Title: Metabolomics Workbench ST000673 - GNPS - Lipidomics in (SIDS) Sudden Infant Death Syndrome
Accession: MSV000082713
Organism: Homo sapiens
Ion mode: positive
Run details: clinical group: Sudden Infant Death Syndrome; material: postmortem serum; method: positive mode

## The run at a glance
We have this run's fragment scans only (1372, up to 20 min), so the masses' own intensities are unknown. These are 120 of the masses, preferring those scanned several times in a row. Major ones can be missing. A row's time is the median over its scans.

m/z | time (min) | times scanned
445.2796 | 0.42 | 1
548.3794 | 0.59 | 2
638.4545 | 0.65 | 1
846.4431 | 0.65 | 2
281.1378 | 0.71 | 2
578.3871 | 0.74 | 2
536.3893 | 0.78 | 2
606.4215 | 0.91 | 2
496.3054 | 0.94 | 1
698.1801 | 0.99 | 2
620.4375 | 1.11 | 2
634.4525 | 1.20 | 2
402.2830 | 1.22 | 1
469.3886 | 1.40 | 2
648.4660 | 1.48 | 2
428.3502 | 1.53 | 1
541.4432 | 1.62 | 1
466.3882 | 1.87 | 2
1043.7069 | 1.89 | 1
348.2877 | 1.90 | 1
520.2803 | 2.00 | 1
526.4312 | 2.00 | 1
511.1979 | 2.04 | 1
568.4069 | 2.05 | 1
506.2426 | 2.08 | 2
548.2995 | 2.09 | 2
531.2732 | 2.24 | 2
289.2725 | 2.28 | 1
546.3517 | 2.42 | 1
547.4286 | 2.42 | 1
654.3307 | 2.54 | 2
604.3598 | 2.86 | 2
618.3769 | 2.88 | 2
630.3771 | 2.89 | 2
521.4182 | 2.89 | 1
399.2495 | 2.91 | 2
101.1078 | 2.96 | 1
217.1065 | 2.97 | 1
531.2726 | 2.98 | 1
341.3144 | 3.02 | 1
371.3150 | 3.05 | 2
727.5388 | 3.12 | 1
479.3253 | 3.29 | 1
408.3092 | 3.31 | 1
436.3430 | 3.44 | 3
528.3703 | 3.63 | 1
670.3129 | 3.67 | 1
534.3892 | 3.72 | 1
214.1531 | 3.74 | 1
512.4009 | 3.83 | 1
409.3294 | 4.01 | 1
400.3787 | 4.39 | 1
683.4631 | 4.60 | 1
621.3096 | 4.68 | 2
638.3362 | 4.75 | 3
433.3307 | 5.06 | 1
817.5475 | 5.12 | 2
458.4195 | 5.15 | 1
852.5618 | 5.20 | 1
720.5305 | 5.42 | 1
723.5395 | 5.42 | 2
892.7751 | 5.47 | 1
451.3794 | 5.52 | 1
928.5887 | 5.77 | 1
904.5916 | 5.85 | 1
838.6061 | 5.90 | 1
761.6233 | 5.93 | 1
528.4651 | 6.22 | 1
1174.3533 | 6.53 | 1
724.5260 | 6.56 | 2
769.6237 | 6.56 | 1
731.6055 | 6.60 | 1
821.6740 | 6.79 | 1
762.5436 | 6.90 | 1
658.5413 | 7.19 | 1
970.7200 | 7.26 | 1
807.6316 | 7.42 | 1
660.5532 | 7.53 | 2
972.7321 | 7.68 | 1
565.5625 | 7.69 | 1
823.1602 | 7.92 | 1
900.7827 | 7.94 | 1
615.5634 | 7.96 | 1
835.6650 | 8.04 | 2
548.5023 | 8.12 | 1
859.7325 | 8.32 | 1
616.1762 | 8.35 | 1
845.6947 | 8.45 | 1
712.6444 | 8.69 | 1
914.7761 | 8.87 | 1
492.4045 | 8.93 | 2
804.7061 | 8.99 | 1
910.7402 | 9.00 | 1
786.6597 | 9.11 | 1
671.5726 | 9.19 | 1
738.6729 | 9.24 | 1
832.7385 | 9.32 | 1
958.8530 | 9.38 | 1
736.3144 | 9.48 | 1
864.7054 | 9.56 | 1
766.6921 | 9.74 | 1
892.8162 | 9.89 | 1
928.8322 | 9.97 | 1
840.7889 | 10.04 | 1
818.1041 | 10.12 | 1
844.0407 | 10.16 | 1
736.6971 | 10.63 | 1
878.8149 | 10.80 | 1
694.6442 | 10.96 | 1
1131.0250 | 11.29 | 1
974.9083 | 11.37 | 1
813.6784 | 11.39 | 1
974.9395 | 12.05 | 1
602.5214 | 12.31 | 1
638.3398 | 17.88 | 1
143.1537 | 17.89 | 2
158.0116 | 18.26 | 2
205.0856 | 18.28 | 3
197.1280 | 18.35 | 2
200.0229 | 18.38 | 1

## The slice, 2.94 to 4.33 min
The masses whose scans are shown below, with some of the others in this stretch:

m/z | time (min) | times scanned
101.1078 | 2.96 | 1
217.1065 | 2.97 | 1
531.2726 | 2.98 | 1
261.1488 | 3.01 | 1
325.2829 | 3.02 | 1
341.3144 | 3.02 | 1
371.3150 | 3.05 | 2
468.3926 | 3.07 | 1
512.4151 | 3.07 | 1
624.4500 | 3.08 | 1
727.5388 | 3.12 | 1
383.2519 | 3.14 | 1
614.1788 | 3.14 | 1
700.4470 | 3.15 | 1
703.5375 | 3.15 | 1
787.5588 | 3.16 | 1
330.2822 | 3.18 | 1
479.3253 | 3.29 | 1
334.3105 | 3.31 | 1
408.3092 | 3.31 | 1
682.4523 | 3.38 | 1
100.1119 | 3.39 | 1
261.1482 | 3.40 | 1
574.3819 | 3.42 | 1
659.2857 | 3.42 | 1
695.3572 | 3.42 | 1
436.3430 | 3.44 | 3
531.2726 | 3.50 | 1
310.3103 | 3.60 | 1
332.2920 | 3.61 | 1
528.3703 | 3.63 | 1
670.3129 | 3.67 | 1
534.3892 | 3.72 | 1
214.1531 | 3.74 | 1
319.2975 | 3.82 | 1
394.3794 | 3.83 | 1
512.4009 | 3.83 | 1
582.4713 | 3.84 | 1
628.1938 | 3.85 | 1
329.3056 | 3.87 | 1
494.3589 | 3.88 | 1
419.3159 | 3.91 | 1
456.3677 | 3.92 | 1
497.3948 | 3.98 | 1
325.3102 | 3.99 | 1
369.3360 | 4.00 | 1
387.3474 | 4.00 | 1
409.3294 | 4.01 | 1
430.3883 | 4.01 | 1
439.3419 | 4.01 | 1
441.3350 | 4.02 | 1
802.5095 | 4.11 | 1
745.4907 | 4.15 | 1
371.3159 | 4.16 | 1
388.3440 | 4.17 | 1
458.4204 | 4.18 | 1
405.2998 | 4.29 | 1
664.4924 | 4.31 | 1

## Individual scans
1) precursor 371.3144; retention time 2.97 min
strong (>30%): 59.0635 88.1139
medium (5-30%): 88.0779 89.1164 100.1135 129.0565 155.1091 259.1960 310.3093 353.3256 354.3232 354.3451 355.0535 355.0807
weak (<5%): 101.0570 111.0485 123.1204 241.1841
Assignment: Ion formula probably C22H43O4+. The call may need more than this one scan.

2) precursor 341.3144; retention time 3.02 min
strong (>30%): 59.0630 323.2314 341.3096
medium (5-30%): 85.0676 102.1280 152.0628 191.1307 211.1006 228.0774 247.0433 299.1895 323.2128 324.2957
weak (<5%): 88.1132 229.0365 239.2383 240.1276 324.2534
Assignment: Fragments with one fitting formula: 102.1280 C6H16N+, 88.1132 C5H14N+. Formula: undetermined. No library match.

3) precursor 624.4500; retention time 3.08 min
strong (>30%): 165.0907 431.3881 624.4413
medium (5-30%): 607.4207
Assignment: Formula candidates: C35H62NO8+, score 0.36. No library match.

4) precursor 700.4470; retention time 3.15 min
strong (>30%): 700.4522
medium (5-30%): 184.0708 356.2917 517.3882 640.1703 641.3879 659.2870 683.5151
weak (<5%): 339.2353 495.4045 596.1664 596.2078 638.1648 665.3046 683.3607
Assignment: Ion formula probably C35H68NNaO9P+. This ion alone may not settle the call.

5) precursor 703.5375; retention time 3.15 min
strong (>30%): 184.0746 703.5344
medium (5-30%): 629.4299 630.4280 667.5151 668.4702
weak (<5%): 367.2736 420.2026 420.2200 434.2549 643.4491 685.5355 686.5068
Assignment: Ion C38H76N2O7P+, likely [M+NH4]+ of C38H72NO7P; structure open. Estimated probability 0.73.
Assigned peaks:
703.5344 C38H76N2O7P+ (precursor)
667.5151 C38H72N2O5P+ (loss of 2 H2O)
184.0746 C5H15NO4P+

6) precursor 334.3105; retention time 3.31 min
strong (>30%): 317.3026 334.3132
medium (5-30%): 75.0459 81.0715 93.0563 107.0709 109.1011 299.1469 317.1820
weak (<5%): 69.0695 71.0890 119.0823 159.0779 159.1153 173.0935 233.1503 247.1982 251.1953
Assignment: Fragments with one fitting formula: 109.1011 C8H13+, 107.0709 C4H11O3+. Formula: undetermined. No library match.

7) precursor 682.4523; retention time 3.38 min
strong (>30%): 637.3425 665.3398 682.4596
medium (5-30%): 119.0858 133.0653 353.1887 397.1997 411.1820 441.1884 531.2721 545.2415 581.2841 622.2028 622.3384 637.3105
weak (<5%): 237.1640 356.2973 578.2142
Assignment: Fragments with one fitting formula: 119.0858 C9H11+. Formula: undetermined. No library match.

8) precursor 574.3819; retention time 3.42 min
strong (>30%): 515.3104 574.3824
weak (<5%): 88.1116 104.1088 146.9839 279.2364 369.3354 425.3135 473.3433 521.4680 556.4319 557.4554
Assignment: Ion C28H58NNaO7P+, likely [M+Na]+ of C28H58NO7P; structure open. Estimated probability 0.83. Likely class: Glycerophospholipids.
Assigned peaks:
574.3824 C28H58NNaO7P+ (precursor)
515.3104 C25H49NaO7P+ (loss of C3H9N)
369.3354 C23H45O3+

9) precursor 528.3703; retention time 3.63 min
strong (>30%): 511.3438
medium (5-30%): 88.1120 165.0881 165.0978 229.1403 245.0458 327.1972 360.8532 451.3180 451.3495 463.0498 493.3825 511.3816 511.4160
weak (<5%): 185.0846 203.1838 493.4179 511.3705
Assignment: Mass differences fit NH3 to 511.3438. Fragments with one fitting formula: 88.1120 C5H14N+. Formula: undetermined. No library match.

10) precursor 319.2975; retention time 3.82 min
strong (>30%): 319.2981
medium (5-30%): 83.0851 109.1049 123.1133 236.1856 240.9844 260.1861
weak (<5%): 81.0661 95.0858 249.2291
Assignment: Fragments with one fitting formula: 95.0858 C7H11+, 83.0851 C6H11+. Formula: undetermined. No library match.

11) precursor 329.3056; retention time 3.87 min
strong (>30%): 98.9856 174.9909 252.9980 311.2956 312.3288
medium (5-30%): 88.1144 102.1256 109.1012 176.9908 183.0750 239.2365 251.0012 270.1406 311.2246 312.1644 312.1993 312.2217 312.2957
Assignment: Ion C20H41O3+, likely [M+H]+ of C20H40O3; structure open.

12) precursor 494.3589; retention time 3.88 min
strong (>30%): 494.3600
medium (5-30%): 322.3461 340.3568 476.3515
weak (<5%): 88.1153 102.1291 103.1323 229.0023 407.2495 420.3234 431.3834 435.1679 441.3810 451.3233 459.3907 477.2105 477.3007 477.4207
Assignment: Probably LPE O-20:1, C25H52NO6P, as [M+H]+. Estimated probability 0.89.
Assigned peaks:
494.3600 C25H53NO6P+ (precursor)
476.3515 C25H51NO5P+ (loss of H2O)
420.3234 C22H47NO4P+ (loss of C3H6O2)
340.3568 C22H46NO+
322.3461 C22H44N+

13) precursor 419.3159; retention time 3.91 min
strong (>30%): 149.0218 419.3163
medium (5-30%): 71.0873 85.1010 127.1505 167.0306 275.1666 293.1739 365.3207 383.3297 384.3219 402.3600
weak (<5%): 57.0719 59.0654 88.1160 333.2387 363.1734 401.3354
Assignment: Ion formula C26H43O4+; adduct and structure open. A better scan would help confirm this.

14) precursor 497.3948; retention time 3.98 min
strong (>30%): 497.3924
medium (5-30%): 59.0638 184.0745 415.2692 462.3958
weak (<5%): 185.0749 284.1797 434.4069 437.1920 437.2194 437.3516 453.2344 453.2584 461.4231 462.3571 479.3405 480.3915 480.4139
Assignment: Mass differences fit H2O + NH3 to 462.3571. Formula: undetermined. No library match.

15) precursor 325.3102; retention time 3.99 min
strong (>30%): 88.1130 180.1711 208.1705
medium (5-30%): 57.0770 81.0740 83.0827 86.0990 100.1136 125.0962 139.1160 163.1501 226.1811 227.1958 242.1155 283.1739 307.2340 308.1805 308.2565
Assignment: Ion formula C21H41O2+; adduct and structure open. This ion alone may not settle the call.

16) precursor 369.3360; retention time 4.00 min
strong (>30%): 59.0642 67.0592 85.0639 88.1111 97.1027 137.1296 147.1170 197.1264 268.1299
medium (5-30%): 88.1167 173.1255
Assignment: Fragments with one fitting formula: 147.1170 C11H15+, 88.1111 C5H14N+. Formula: undetermined. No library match.

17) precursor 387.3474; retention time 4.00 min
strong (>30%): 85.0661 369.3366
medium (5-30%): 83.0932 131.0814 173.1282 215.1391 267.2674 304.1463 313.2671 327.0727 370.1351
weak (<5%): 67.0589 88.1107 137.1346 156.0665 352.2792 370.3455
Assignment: Ion C23H47O4+, likely [M+H]+ of C23H46O4; structure open.

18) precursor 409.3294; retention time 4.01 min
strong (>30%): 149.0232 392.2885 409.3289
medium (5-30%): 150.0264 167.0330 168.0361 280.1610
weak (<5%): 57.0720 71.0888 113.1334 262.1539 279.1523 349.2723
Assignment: Comes out with scan 17, and together they fit one molecule, C23H46O4, as [M+H]+ there and [M+Na]+ here. That would make the ion C23H46NaO4+.

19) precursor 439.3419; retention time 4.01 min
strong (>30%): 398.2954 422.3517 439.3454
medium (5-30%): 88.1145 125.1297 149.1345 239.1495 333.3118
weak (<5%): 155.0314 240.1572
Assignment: Ion formula probably C26H47O5+. A better scan would help confirm this.

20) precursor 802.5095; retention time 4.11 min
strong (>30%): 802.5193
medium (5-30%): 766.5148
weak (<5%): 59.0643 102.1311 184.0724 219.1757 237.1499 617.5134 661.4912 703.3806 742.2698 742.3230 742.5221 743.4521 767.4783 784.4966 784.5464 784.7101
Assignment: Mass differences fit C2H8NO4P to 661.4912. Formula: undetermined. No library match.

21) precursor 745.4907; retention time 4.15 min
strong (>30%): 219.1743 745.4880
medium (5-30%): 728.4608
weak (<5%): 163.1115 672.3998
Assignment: Tentatively CC(C)(C)c1cc(Cn2c(=O)n(Cc3cc(C(C)(C)C)c(O)c(C(C)(C)C)c3)c(=O)n(Cc3cc(C(C)(C)C)c(O)c(C(C)(C)C)c3)c2=O)ccc1O (C44H61N3O6, [M+NH4]+). Estimated probability 0.67. Likely class: Benzene and substituted derivatives.
Candidates for C44H61N3O6 [M+NH4]+, with the chance of each:
CC(C)(C)c1cc(Cn2c(=O)n(Cc3cc(C(C)(C)C)c(O)c(C(C)(C)C)c3)c(=O)n(Cc3cc(C(C)(C)C)c(O)c(C(C)(C)C)c3)c2=O)ccc1O (0.67)
not listed (0.33)
Assigned peaks:
745.4880 C44H65N4O6+ (precursor)
728.4608 C44H62N3O6+ (loss of NH3)
219.1743 C15H23O+
163.1115 C11H15O+

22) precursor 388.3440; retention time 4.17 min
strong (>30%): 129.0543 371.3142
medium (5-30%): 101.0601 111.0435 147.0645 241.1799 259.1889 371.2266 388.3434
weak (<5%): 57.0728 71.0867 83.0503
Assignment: [M+NH4]+ of C22H42O4, probably Di(2-ethylhexyl) adipate, CCCCC(CC)COC(=O)CCCCC(=O)OCC(CC)CCCC. Estimated probability 0.85. Likely class: Fatty Acyls.
Candidates for C22H42O4 [M+NH4]+, with the chance of each:
Di(2-ethylhexyl) adipate, CCCCC(CC)COC(=O)CCCCC(=O)OCC(CC)CCCC (0.85)
Dioctyl adipate, CCCCCCCCOC(=O)CCCCC(=O)OCCCCCCCC (0.07)
not listed (0.08)
Assigned peaks:
388.3434 C22H46NO4+ (precursor)
371.3142 C22H43O4+ (loss of NH3)
147.0645 C6H11O4+
129.0543 C6H9O3+
111.0435 C6H7O2+
101.0601 C5H9O2+

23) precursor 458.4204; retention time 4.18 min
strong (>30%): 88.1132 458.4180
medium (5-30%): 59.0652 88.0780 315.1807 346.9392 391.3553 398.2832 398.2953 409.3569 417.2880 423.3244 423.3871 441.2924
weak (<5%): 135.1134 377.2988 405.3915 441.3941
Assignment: Ion formula probably C27H56NO4+. Estimated probability 0.54.
Assigned peaks:
458.4180 C27H56NO4+ (precursor)
391.3553 C26H47O2+
88.1132 C5H14N+

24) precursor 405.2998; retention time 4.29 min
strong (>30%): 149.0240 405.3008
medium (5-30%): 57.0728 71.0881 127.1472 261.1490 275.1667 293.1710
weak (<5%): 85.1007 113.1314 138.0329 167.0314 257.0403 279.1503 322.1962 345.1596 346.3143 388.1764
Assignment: Ion C25H41O4+, likely [M+H]+ of C25H40O4; structure open. A better scan would help confirm this. Estimated probability 0.72.
Candidates for C25H40O4 [M+H]+, with the chance of each:
2-(15-methylhexadecoxycarbonyl)benzoic acid, CC(C)CCCCCCCCCCCCCCOC(=O)c1ccccc1C(=O)O (0.08)
2-(14-methylhexadecoxycarbonyl)benzoic acid, CCC(C)CCCCCCCCCCCCCOC(=O)c1ccccc1C(=O)O (0.07)
CC(C)CCCCCCOC(=O)c1ccccc1C(=O)OCCCCCC(C)C (0.03)
CCCCCCCCCOC(=O)c1ccccc1C(=O)OC(C)CCCC(C)C (0.03)
not listed (0.79)
Assigned peaks:
405.3008 C25H41O4+ (precursor)
261.1490 C16H21O3+
149.0240 C8H5O3+
127.1472 C9H19+
85.1007 C6H13+

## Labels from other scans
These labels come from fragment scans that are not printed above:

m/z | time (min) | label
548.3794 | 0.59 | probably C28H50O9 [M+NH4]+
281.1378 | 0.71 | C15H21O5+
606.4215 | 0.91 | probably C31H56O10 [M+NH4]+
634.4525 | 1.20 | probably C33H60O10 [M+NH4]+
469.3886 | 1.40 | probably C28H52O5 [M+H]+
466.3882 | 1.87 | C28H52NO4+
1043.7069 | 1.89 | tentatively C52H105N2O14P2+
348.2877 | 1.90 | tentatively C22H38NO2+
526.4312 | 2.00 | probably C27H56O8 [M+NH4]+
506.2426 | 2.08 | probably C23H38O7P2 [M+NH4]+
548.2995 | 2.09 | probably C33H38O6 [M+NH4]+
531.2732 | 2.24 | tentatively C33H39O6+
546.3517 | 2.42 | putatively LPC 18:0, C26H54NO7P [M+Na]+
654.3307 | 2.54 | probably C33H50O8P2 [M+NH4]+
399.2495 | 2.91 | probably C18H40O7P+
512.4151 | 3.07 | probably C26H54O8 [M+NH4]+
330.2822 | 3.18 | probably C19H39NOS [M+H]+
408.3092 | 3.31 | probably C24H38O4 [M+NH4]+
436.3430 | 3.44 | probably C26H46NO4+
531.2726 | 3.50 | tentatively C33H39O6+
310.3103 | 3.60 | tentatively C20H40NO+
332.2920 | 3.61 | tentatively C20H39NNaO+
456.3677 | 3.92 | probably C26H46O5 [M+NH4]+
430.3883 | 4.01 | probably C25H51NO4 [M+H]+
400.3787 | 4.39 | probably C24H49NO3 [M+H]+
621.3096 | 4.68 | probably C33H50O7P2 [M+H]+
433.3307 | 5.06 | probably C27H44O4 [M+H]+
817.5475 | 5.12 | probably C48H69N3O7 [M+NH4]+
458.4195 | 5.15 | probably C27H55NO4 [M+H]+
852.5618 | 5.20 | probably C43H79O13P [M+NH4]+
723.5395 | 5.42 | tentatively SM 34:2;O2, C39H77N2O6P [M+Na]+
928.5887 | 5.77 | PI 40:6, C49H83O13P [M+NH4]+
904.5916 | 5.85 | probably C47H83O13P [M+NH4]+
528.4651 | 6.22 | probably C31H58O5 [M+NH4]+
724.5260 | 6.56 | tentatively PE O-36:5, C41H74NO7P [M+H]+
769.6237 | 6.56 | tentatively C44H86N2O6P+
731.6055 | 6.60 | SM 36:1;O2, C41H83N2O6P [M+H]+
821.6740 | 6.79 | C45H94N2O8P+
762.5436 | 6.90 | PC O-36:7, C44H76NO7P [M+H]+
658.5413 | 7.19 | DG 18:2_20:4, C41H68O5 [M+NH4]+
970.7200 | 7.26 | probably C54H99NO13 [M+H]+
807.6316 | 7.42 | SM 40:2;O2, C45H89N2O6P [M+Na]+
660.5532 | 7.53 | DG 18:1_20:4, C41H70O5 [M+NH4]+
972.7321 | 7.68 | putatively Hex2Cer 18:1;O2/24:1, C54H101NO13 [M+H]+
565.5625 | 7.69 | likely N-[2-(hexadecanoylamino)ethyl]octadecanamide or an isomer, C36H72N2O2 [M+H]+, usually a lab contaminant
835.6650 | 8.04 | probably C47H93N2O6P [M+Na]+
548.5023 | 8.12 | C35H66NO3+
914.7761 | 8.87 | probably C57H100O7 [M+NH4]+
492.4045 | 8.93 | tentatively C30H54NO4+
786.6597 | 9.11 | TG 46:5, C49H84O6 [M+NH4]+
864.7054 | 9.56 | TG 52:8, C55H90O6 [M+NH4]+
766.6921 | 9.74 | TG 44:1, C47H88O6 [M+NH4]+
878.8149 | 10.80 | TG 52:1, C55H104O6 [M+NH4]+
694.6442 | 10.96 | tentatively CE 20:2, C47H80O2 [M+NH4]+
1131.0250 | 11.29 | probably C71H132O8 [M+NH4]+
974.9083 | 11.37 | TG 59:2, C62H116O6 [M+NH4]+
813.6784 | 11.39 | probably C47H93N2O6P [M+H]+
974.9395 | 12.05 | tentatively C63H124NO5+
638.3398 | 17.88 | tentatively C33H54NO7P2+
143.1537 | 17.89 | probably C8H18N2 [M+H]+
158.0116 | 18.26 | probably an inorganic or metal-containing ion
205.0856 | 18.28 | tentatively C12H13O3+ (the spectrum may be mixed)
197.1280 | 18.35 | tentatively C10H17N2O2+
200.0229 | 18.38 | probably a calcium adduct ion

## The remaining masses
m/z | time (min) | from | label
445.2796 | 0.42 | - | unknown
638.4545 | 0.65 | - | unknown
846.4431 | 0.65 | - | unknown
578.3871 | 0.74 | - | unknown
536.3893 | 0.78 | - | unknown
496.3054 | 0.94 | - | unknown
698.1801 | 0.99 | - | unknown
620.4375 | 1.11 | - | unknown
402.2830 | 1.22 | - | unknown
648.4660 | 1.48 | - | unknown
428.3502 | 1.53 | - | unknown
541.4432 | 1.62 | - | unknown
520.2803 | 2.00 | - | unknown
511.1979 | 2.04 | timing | probably [M+Na]+ of the molecule that gives 506.2426 (C23H38O7P2)
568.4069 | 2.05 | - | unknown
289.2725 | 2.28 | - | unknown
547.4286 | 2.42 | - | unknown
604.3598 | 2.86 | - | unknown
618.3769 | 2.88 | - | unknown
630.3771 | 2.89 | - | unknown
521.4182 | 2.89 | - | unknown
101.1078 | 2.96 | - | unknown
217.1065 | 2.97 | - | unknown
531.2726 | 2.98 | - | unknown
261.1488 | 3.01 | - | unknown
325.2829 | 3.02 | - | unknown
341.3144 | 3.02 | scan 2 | unknown
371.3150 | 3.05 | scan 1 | tentatively C22H43O4+
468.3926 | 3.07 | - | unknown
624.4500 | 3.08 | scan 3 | unknown
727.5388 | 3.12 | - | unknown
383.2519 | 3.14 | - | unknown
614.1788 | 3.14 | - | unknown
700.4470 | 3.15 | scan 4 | tentatively C35H68NNaO9P+
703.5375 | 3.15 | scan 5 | probably C38H72NO7P [M+NH4]+
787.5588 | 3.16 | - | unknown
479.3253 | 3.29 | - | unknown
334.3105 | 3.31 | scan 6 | unknown
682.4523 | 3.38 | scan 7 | unknown
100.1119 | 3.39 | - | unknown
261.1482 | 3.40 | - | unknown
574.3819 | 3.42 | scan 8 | probably C28H58NO7P [M+Na]+
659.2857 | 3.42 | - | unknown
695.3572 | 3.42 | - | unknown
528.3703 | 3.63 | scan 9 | unknown
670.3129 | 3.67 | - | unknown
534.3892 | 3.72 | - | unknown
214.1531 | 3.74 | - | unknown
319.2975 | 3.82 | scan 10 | unknown
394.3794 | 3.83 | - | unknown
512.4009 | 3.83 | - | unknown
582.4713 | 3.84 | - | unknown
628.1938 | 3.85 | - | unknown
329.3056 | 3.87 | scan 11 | probably C20H40O3 [M+H]+
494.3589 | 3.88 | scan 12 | likely LPE O-20:1, C25H52NO6P [M+H]+
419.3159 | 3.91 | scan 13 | probably C26H43O4+
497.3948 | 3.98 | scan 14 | unknown
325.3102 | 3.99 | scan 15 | probably C21H41O2+
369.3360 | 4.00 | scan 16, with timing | probably [M+H-H2O]+ of the molecule that gives 387.3474 (C23H46O4)
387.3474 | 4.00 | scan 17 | probably C23H46O4 [M+H]+
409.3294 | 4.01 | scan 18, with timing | probably [M+Na]+ of the molecule that gives 387.3474 (C23H46O4)
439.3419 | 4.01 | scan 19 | tentatively C26H47O5+
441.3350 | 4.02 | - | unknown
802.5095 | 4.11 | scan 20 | unknown
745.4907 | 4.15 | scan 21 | tentatively CC(C)(C)c1cc(Cn2c(=O)n(Cc3cc(C(C)(C)C)c(O)c(C(C)(C)C)c3)c(=O)n(Cc3cc(C(C)(C)C)c(O)c(C(C)(C)C)c3)c2=O)ccc1O, C44H61N3O6 [M+NH4]+, usually a lab contaminant
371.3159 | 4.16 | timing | probably [M+H]+ of the molecule that gives 388.3440 (likely Di(2-ethylhexyl) adipate), usually a lab contaminant
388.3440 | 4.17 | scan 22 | likely Di(2-ethylhexyl) adipate, C22H42O4 [M+NH4]+, usually a lab contaminant
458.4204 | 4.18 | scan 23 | tentatively C27H56NO4+
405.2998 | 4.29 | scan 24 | probably C25H40O4 [M+H]+
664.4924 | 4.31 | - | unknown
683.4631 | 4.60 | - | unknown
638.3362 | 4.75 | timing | probably [M+NH4]+ of the molecule that gives 621.3096 (C33H50O7P2)
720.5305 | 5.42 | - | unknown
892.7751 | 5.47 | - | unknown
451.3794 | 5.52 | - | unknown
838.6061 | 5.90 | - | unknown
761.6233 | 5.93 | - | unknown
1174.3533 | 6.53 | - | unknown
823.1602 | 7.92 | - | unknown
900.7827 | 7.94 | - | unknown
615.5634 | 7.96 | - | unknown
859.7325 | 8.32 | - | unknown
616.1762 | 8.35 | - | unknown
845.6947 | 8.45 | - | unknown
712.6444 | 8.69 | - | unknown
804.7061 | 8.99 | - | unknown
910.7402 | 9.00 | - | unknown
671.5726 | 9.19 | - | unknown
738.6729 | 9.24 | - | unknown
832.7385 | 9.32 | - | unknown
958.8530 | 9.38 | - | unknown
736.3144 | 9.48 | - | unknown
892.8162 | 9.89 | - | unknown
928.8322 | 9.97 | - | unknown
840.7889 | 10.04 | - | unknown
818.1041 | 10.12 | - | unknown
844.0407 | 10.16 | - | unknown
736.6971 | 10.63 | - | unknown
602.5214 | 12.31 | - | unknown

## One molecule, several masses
- At 2.08 min, 2 masses probably come from one molecule, C23H38O7P2: 506.2426 [M+NH4]+ and 511.1979 [M+Na]+.
- At 4.00 min, 3 masses probably come from one molecule, C23H46O4: 387.3474 [M+H]+, 409.3294 [M+Na]+ and 369.3360 [M+H-H2O]+.
- At 4.17 min, 2 masses probably come from one molecule, likely Di(2-ethylhexyl) adipate (C22H42O4), usually a lab contaminant: 388.3440 [M+NH4]+ and 371.3159 [M+H]+.
- At 4.68 min, 2 masses probably come from one molecule, C33H50O7P2: 621.3096 [M+H]+ and 638.3362 [M+NH4]+.